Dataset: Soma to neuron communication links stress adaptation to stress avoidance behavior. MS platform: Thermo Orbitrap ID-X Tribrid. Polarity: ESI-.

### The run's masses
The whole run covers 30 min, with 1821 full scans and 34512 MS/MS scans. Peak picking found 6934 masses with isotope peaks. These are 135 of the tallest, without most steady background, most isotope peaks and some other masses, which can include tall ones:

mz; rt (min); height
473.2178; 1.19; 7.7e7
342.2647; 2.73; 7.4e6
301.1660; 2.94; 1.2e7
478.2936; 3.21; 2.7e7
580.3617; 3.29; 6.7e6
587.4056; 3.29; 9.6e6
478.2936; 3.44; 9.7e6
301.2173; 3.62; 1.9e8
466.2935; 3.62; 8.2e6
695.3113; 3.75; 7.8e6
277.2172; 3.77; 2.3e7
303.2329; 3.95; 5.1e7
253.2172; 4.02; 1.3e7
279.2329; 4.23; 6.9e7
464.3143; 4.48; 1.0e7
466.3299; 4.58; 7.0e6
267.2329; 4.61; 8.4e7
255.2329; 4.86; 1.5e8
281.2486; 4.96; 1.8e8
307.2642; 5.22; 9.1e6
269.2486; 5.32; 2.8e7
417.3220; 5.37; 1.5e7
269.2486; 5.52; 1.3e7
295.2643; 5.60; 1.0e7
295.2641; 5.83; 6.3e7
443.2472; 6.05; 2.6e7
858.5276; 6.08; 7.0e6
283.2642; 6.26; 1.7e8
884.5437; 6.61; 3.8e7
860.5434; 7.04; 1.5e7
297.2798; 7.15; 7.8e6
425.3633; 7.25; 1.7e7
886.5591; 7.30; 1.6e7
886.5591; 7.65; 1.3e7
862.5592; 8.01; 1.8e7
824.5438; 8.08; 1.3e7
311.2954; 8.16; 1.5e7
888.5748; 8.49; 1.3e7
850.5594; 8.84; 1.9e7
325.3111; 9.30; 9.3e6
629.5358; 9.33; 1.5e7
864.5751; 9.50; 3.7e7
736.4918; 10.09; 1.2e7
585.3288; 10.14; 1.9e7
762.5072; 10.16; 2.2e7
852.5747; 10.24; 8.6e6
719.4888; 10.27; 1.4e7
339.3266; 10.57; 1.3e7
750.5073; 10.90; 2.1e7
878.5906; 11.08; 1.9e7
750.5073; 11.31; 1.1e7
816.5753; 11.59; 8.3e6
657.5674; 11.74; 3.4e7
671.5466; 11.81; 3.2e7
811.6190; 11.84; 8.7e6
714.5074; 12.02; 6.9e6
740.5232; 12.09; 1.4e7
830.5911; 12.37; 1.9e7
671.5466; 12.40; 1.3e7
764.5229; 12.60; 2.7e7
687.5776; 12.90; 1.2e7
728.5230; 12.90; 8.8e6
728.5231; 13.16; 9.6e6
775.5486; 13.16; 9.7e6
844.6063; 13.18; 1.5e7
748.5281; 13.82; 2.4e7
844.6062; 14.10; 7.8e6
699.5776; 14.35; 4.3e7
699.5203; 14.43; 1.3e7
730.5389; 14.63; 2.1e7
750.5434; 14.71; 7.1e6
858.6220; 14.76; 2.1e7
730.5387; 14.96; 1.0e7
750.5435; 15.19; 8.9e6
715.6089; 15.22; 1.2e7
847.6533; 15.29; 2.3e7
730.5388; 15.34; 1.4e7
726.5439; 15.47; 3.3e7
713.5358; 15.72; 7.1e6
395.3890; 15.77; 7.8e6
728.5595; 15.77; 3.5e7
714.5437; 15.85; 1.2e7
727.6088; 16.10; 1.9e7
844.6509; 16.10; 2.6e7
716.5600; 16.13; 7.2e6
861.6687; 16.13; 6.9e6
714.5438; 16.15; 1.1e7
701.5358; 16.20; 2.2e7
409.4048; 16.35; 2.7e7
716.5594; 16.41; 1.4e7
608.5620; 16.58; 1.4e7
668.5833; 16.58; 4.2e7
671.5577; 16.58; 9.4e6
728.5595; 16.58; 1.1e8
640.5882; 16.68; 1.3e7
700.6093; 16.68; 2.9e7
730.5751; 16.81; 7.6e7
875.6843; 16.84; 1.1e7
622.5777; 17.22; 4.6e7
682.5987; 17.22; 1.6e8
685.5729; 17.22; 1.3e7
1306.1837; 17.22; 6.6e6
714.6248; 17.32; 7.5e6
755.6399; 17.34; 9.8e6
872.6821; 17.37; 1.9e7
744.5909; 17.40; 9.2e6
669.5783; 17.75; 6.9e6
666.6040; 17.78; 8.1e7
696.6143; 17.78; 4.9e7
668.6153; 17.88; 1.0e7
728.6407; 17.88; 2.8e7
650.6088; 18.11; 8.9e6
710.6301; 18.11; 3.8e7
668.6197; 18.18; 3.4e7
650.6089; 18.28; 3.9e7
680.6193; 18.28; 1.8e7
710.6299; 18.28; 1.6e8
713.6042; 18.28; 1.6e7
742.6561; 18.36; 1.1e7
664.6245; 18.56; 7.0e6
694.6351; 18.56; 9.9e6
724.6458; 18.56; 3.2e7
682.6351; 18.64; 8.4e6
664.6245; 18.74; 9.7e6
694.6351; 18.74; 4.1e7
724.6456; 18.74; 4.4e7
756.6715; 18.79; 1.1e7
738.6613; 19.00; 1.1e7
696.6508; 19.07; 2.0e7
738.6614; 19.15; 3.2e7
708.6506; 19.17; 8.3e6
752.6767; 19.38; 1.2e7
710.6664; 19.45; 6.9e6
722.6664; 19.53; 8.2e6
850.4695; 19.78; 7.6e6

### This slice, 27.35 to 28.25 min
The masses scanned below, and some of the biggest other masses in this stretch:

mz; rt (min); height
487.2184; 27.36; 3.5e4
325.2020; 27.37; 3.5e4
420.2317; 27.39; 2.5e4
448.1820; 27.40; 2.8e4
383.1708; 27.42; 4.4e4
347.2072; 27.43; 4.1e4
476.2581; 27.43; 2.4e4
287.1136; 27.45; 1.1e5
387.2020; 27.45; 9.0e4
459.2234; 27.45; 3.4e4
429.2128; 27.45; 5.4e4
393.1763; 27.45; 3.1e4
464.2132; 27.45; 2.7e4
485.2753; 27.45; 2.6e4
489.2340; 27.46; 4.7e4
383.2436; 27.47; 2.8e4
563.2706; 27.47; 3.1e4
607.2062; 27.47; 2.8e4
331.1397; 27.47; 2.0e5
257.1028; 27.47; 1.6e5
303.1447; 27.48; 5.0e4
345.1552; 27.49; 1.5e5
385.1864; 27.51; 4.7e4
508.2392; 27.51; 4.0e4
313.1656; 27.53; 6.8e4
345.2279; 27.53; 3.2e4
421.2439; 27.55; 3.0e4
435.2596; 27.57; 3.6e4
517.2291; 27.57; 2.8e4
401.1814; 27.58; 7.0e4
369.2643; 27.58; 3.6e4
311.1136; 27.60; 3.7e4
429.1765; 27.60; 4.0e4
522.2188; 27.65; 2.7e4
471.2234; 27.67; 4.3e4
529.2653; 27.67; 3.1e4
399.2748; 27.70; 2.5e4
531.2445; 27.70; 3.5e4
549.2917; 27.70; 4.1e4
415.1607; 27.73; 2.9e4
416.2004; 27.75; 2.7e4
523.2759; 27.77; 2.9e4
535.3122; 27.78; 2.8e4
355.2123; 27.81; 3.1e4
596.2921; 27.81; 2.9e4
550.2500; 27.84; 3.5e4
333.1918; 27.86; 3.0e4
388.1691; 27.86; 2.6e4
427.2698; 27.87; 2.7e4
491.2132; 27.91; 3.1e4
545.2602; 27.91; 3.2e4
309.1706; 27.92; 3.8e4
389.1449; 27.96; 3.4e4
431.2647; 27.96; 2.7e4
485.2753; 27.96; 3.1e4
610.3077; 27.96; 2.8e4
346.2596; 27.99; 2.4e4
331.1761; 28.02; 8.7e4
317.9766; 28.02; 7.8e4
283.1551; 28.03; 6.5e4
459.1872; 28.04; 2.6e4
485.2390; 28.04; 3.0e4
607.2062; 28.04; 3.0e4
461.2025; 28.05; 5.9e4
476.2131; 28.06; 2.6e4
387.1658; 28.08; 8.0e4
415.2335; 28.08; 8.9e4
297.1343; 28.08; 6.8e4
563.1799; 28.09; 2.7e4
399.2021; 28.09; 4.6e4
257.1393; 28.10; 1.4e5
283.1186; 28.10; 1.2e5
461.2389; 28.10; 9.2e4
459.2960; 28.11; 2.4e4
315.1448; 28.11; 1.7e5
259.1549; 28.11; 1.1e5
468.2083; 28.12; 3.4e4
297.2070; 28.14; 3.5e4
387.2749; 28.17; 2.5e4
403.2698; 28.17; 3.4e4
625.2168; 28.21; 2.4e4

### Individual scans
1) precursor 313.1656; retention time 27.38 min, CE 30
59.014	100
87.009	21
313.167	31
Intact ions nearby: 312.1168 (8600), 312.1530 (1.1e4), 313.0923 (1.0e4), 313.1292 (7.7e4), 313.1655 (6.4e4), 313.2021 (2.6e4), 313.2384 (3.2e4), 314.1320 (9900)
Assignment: Ion formula C16H25O6-; adduct and structure open.
Peak formulas, by exact mass: 313.167: C16H25O6- precursor; 87.009: C3H3O3-; 59.014: C2H3O2-

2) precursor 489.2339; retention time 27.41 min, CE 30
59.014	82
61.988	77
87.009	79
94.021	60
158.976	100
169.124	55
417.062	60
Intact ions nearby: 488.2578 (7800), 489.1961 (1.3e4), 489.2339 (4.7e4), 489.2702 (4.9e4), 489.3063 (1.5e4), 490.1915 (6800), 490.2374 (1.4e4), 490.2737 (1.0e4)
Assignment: Best ion formula, uncertain: C23H37O11-. This ion alone may not settle the call. Much of the strong signal is not assigned to this ion. The spectrum may be mixed.

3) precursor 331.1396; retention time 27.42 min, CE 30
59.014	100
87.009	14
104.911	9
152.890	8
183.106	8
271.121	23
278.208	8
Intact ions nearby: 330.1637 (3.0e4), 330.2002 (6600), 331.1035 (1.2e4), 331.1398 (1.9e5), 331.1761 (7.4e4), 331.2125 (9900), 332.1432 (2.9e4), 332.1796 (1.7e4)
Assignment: Ion formula C15H23O8-; adduct and structure open. This scan alone may not settle the call.
Peak formulas, by exact mass: 87.009: C3H3O3-; 59.014: C2H3O2-

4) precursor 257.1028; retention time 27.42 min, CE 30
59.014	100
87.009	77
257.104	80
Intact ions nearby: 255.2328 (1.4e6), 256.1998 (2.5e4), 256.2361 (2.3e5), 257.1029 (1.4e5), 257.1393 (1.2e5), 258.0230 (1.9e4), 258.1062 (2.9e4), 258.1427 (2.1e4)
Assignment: Ion formula C12H17O6-; adduct and structure open. This scan alone may not settle the call. The spectrum may be mixed.
Peak formulas, by exact mass: 257.104: C12H17O6- precursor; 87.009: C3H3O3- loss of C9H14O3; 59.014: C2H3O2- loss of C10H14O4

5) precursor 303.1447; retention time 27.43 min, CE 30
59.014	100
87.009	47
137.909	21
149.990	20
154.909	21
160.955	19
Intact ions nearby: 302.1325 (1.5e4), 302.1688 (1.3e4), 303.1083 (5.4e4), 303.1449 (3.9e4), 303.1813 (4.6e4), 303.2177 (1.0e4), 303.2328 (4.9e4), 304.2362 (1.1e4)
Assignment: Ion formula C14H23O7-; adduct and structure open. This scan alone may not settle the call. The spectrum may be mixed.
Peak formulas, by exact mass: 87.009: C3H3O3-; 59.014: C2H3O2-

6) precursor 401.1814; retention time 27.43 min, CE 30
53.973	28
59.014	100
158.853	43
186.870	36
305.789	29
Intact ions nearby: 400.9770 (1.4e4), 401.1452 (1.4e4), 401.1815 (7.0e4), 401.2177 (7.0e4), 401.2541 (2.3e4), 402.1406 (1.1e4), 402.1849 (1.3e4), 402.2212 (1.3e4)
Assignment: Best ion formula, uncertain: C19H29O9-. Much of the strong signal is not assigned to this ion. The spectrum may be mixed.

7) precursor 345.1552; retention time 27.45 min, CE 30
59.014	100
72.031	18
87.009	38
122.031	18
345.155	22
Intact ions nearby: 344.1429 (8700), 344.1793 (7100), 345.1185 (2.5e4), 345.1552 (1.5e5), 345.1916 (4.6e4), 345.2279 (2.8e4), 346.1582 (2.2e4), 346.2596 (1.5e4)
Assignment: Best ion formula, uncertain: C16H25O8-.
Peak formulas, by exact mass: 345.155: C16H25O8- precursor; 87.009: C3H3O3-; 59.014: C2H3O2-

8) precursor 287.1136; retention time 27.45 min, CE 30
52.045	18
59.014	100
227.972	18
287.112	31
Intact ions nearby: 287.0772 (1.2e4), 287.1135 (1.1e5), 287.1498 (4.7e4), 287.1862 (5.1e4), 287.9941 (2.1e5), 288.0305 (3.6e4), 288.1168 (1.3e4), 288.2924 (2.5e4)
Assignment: Best ion formula, uncertain: C13H19O7-. The spectrum may be mixed.
Peak formulas, by exact mass: 287.112: C13H19O7- precursor; 59.014: C2H3O2-

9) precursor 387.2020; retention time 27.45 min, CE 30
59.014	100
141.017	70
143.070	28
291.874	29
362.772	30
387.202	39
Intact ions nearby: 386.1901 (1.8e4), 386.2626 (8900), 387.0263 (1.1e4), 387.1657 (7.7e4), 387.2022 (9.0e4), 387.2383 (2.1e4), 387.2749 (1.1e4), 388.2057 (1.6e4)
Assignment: Best ion formula, uncertain: C19H31O8-. The spectrum may be mixed.

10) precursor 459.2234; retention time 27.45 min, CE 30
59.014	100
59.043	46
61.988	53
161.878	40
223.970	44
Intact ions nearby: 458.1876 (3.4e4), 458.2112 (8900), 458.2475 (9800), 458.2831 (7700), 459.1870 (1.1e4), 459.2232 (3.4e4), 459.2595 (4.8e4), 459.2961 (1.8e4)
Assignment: Best ion formula, uncertain: C22H35O10-. This scan alone may not settle the call. Much of the strong signal is not assigned to this ion. The spectrum may be mixed.

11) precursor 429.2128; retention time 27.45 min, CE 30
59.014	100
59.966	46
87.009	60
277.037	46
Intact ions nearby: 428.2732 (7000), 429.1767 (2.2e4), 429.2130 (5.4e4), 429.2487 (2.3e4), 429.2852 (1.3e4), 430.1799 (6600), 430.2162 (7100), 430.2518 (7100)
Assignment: Best ion formula, uncertain: C21H33O9-. This scan alone may not settle the call. The spectrum may be mixed.
Peak formulas, by exact mass: 87.009: C3H3O3-; 59.014: C2H3O2-

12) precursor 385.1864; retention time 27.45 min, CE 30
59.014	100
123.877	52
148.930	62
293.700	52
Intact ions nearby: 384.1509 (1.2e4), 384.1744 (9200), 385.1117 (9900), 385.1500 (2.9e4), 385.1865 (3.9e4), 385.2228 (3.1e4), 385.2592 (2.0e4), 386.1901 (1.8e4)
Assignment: Best ion formula, uncertain: C19H29O8-. This scan alone may not settle the call. Much of the strong signal is not assigned to this ion. The spectrum may be mixed.

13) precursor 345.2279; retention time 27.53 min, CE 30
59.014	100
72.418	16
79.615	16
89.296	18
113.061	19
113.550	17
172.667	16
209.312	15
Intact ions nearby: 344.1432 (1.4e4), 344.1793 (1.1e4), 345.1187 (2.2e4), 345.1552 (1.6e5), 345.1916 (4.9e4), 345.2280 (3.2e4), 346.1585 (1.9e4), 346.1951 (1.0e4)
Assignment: Ion formula C18H33O6-; adduct and structure open. The spectrum may be mixed.
Peak formulas, by exact mass: 113.061: C6H9O2-; 59.014: C2H3O2-

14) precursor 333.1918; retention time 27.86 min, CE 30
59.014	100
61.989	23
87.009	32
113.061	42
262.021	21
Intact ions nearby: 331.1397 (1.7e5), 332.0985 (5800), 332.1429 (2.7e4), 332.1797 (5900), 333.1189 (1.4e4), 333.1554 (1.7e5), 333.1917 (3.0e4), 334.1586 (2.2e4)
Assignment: Ion formula C16H29O7-; adduct and structure open.
Peak formulas, by exact mass: 113.061: C6H9O2-; 87.009: C3H3O3-; 59.014: C2H3O2-

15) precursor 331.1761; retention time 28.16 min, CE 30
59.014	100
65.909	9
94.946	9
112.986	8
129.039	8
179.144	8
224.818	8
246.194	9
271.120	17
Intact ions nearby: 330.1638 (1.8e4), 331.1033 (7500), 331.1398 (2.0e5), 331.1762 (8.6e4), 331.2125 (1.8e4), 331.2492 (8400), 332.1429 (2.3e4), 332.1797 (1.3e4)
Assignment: Ion formula C16H27O7-; adduct and structure open. This scan alone may not settle the call. The spectrum may be mixed.
Peak formulas, by exact mass: 179.144: C12H19O- loss of C4H8O6; 59.014: C2H3O2-

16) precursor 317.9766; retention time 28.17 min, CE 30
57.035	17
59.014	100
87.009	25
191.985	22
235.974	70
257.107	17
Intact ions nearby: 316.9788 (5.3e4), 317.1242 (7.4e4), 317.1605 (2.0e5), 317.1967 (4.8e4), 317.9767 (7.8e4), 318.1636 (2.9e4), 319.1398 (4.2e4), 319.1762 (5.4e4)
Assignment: No confident formula. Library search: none. The spectrum may be mixed.

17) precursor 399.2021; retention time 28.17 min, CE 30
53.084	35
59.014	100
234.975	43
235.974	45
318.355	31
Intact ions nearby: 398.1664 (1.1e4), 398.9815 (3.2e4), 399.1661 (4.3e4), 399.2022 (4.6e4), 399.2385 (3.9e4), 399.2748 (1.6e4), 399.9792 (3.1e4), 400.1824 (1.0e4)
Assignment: Best ion formula, uncertain: C20H31O8-. Much of the strong signal is not assigned to this ion. The spectrum may be mixed.

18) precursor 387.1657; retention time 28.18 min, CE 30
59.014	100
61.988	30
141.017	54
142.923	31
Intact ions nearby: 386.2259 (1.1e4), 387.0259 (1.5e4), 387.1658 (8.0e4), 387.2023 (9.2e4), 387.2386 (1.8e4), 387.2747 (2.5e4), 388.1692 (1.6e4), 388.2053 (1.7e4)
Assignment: Best ion formula, uncertain: C18H27O9-. The spectrum may be mixed.

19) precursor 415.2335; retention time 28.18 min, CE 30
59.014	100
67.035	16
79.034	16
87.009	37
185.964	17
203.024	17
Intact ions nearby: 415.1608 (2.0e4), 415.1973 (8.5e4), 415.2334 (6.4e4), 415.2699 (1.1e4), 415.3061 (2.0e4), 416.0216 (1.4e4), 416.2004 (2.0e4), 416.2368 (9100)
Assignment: Ion formula C21H35O8-; adduct and structure open. This scan alone may not settle the call. The spectrum may be mixed.
Peak formulas, by exact mass: 87.009: C3H3O3-; 59.014: C2H3O2-

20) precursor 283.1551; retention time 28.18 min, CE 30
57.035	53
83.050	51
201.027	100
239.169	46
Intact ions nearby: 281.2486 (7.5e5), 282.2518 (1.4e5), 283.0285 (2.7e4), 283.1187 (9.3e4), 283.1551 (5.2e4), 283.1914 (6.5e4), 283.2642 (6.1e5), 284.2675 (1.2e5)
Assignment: Best ion formula, uncertain: C15H23O5-. The spectrum may be mixed.

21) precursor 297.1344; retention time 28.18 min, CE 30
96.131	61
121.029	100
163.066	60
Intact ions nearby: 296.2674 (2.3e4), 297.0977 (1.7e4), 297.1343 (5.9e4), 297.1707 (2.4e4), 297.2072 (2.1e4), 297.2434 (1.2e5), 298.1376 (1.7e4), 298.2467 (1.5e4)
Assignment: Best ion formula, uncertain: C15H21O6-. This scan alone may not settle the call. The spectrum may be mixed.

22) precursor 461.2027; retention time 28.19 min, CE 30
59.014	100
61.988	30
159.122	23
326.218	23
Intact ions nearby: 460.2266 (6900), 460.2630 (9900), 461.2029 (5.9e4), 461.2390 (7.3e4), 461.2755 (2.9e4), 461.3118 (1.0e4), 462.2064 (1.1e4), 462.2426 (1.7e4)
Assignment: Best ion formula, uncertain: C21H33O11-. This scan alone may not settle the call. The spectrum may be mixed.
Peak formulas, by exact mass: 59.014: C2H3O2-

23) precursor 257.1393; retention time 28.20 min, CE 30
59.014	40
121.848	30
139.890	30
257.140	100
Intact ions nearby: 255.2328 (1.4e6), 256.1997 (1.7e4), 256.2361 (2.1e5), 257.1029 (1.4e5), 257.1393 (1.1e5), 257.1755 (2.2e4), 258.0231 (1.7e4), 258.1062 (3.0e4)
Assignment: Best ion formula, uncertain: C13H21O5-. The spectrum may be mixed.

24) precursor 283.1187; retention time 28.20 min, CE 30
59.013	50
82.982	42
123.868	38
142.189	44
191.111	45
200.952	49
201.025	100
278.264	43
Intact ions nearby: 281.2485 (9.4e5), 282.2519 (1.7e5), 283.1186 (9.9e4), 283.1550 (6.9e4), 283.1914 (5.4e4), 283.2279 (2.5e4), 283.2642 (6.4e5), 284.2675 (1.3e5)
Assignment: Best ion formula, uncertain: C14H19O6-. This scan alone may not settle the call. The spectrum may be mixed.

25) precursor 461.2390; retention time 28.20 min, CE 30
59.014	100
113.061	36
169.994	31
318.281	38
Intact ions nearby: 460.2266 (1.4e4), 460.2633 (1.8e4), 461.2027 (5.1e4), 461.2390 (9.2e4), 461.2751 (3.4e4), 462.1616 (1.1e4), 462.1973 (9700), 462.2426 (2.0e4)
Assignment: Best ion formula, uncertain: C22H37O10-.
Peak formulas, by exact mass: 113.061: C6H9O2-; 59.014: C2H3O2-

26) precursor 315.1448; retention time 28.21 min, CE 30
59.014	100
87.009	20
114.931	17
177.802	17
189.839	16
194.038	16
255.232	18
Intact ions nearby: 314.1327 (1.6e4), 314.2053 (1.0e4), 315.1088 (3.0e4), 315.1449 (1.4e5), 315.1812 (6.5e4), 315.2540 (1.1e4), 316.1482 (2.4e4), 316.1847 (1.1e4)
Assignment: Best ion formula, uncertain: C15H23O7-. This scan alone may not settle the call.
Peak formulas, by exact mass: 87.009: C3H3O3-; 59.014: C2H3O2-

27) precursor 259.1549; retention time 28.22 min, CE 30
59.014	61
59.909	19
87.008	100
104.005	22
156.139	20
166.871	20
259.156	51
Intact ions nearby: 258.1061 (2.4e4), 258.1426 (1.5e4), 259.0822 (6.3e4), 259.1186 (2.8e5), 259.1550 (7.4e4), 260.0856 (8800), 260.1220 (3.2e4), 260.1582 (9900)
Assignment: Best ion formula, uncertain: C13H23O5-. The spectrum may be mixed.
Peak formulas, by exact mass: 259.156: C13H23O5- precursor; 87.008: C3H3O3- loss of C10H20O2; 59.014: C2H3O2-

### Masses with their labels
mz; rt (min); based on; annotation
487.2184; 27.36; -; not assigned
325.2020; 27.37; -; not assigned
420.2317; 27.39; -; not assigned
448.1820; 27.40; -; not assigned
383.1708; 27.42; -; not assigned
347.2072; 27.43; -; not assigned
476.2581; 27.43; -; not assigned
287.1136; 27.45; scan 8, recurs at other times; tentatively C13H19O7- (the spectrum may be mixed) (perhaps background, or a peak's tail)
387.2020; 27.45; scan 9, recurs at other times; tentatively C19H31O8- (the spectrum may be mixed) (perhaps background, or a peak's tail)
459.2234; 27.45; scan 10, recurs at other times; tentatively C22H35O10- (the spectrum may be mixed) (perhaps background, or a peak's tail)
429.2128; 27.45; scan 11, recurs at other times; tentatively C21H33O9- (the spectrum may be mixed) (perhaps background, or a peak's tail)
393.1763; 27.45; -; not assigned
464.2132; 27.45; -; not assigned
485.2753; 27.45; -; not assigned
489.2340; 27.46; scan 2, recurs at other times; tentatively C23H37O11- (the spectrum may be mixed) (perhaps background, or a peak's tail)
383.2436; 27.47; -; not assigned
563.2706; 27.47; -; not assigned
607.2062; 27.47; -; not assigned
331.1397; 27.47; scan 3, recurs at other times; probably C15H23O8- (perhaps background, or a peak's tail)
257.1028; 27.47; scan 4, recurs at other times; probably C12H17O6- (the spectrum may be mixed) (perhaps background, or a peak's tail)
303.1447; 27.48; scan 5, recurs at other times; probably C14H23O7- (the spectrum may be mixed) (perhaps background, or a peak's tail)
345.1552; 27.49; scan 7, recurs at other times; tentatively C16H25O8- (perhaps background, or a peak's tail)
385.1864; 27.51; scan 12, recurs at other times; tentatively C19H29O8- (the spectrum may be mixed) (perhaps background, or a peak's tail)
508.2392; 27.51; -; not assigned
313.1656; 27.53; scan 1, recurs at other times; C16H25O6- (perhaps background, or a peak's tail)
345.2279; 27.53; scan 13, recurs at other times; C18H33O6- (the spectrum may be mixed) (perhaps background, or a peak's tail)
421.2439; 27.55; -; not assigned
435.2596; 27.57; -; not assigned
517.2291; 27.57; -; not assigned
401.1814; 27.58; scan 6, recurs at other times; tentatively C19H29O9- (the spectrum may be mixed) (perhaps background, or a peak's tail)
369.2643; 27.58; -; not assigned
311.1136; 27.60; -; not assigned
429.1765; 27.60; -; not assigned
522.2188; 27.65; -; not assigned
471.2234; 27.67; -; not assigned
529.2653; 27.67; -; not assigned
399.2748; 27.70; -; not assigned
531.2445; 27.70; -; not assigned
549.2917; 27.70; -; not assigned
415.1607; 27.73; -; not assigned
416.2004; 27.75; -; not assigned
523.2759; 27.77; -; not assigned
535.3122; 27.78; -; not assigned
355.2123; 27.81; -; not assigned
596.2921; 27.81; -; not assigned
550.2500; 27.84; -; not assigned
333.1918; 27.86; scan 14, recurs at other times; C16H29O7- (perhaps background, or a peak's tail)
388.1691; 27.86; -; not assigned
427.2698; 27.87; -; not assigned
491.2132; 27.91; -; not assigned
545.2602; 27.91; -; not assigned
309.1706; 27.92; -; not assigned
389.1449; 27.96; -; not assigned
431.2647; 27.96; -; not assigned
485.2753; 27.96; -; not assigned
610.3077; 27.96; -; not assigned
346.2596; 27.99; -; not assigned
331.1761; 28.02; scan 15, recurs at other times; probably C16H27O7- (the spectrum may be mixed) (perhaps background, or a peak's tail)
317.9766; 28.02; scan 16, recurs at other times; not assigned (perhaps background, or a peak's tail)
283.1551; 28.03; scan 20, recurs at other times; tentatively C15H23O5- (the spectrum may be mixed) (perhaps background, or a peak's tail)
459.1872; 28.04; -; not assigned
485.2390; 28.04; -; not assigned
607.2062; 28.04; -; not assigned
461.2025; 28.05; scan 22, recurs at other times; tentatively C21H33O11- (the spectrum may be mixed) (perhaps background, or a peak's tail)
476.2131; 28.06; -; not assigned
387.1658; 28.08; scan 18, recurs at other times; tentatively C18H27O9- (the spectrum may be mixed) (perhaps background, or a peak's tail)
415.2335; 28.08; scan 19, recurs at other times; probably C21H35O8- (the spectrum may be mixed) (perhaps background, or a peak's tail)
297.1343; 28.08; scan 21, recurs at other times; tentatively C15H21O6- (the spectrum may be mixed) (perhaps background, or a peak's tail)
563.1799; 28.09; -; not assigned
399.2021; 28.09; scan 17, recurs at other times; tentatively C20H31O8- (the spectrum may be mixed) (perhaps background, or a peak's tail)
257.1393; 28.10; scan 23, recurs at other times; tentatively C13H21O5- (the spectrum may be mixed) (perhaps background, or a peak's tail)
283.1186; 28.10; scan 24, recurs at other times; tentatively C14H19O6- (the spectrum may be mixed) (perhaps background, or a peak's tail)
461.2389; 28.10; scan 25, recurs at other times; tentatively C22H37O10- (perhaps background, or a peak's tail)
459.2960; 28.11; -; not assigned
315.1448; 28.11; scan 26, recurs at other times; tentatively C15H23O7- (perhaps background, or a peak's tail)
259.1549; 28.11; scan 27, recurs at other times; tentatively C13H23O5- (the spectrum may be mixed) (perhaps background, or a peak's tail)
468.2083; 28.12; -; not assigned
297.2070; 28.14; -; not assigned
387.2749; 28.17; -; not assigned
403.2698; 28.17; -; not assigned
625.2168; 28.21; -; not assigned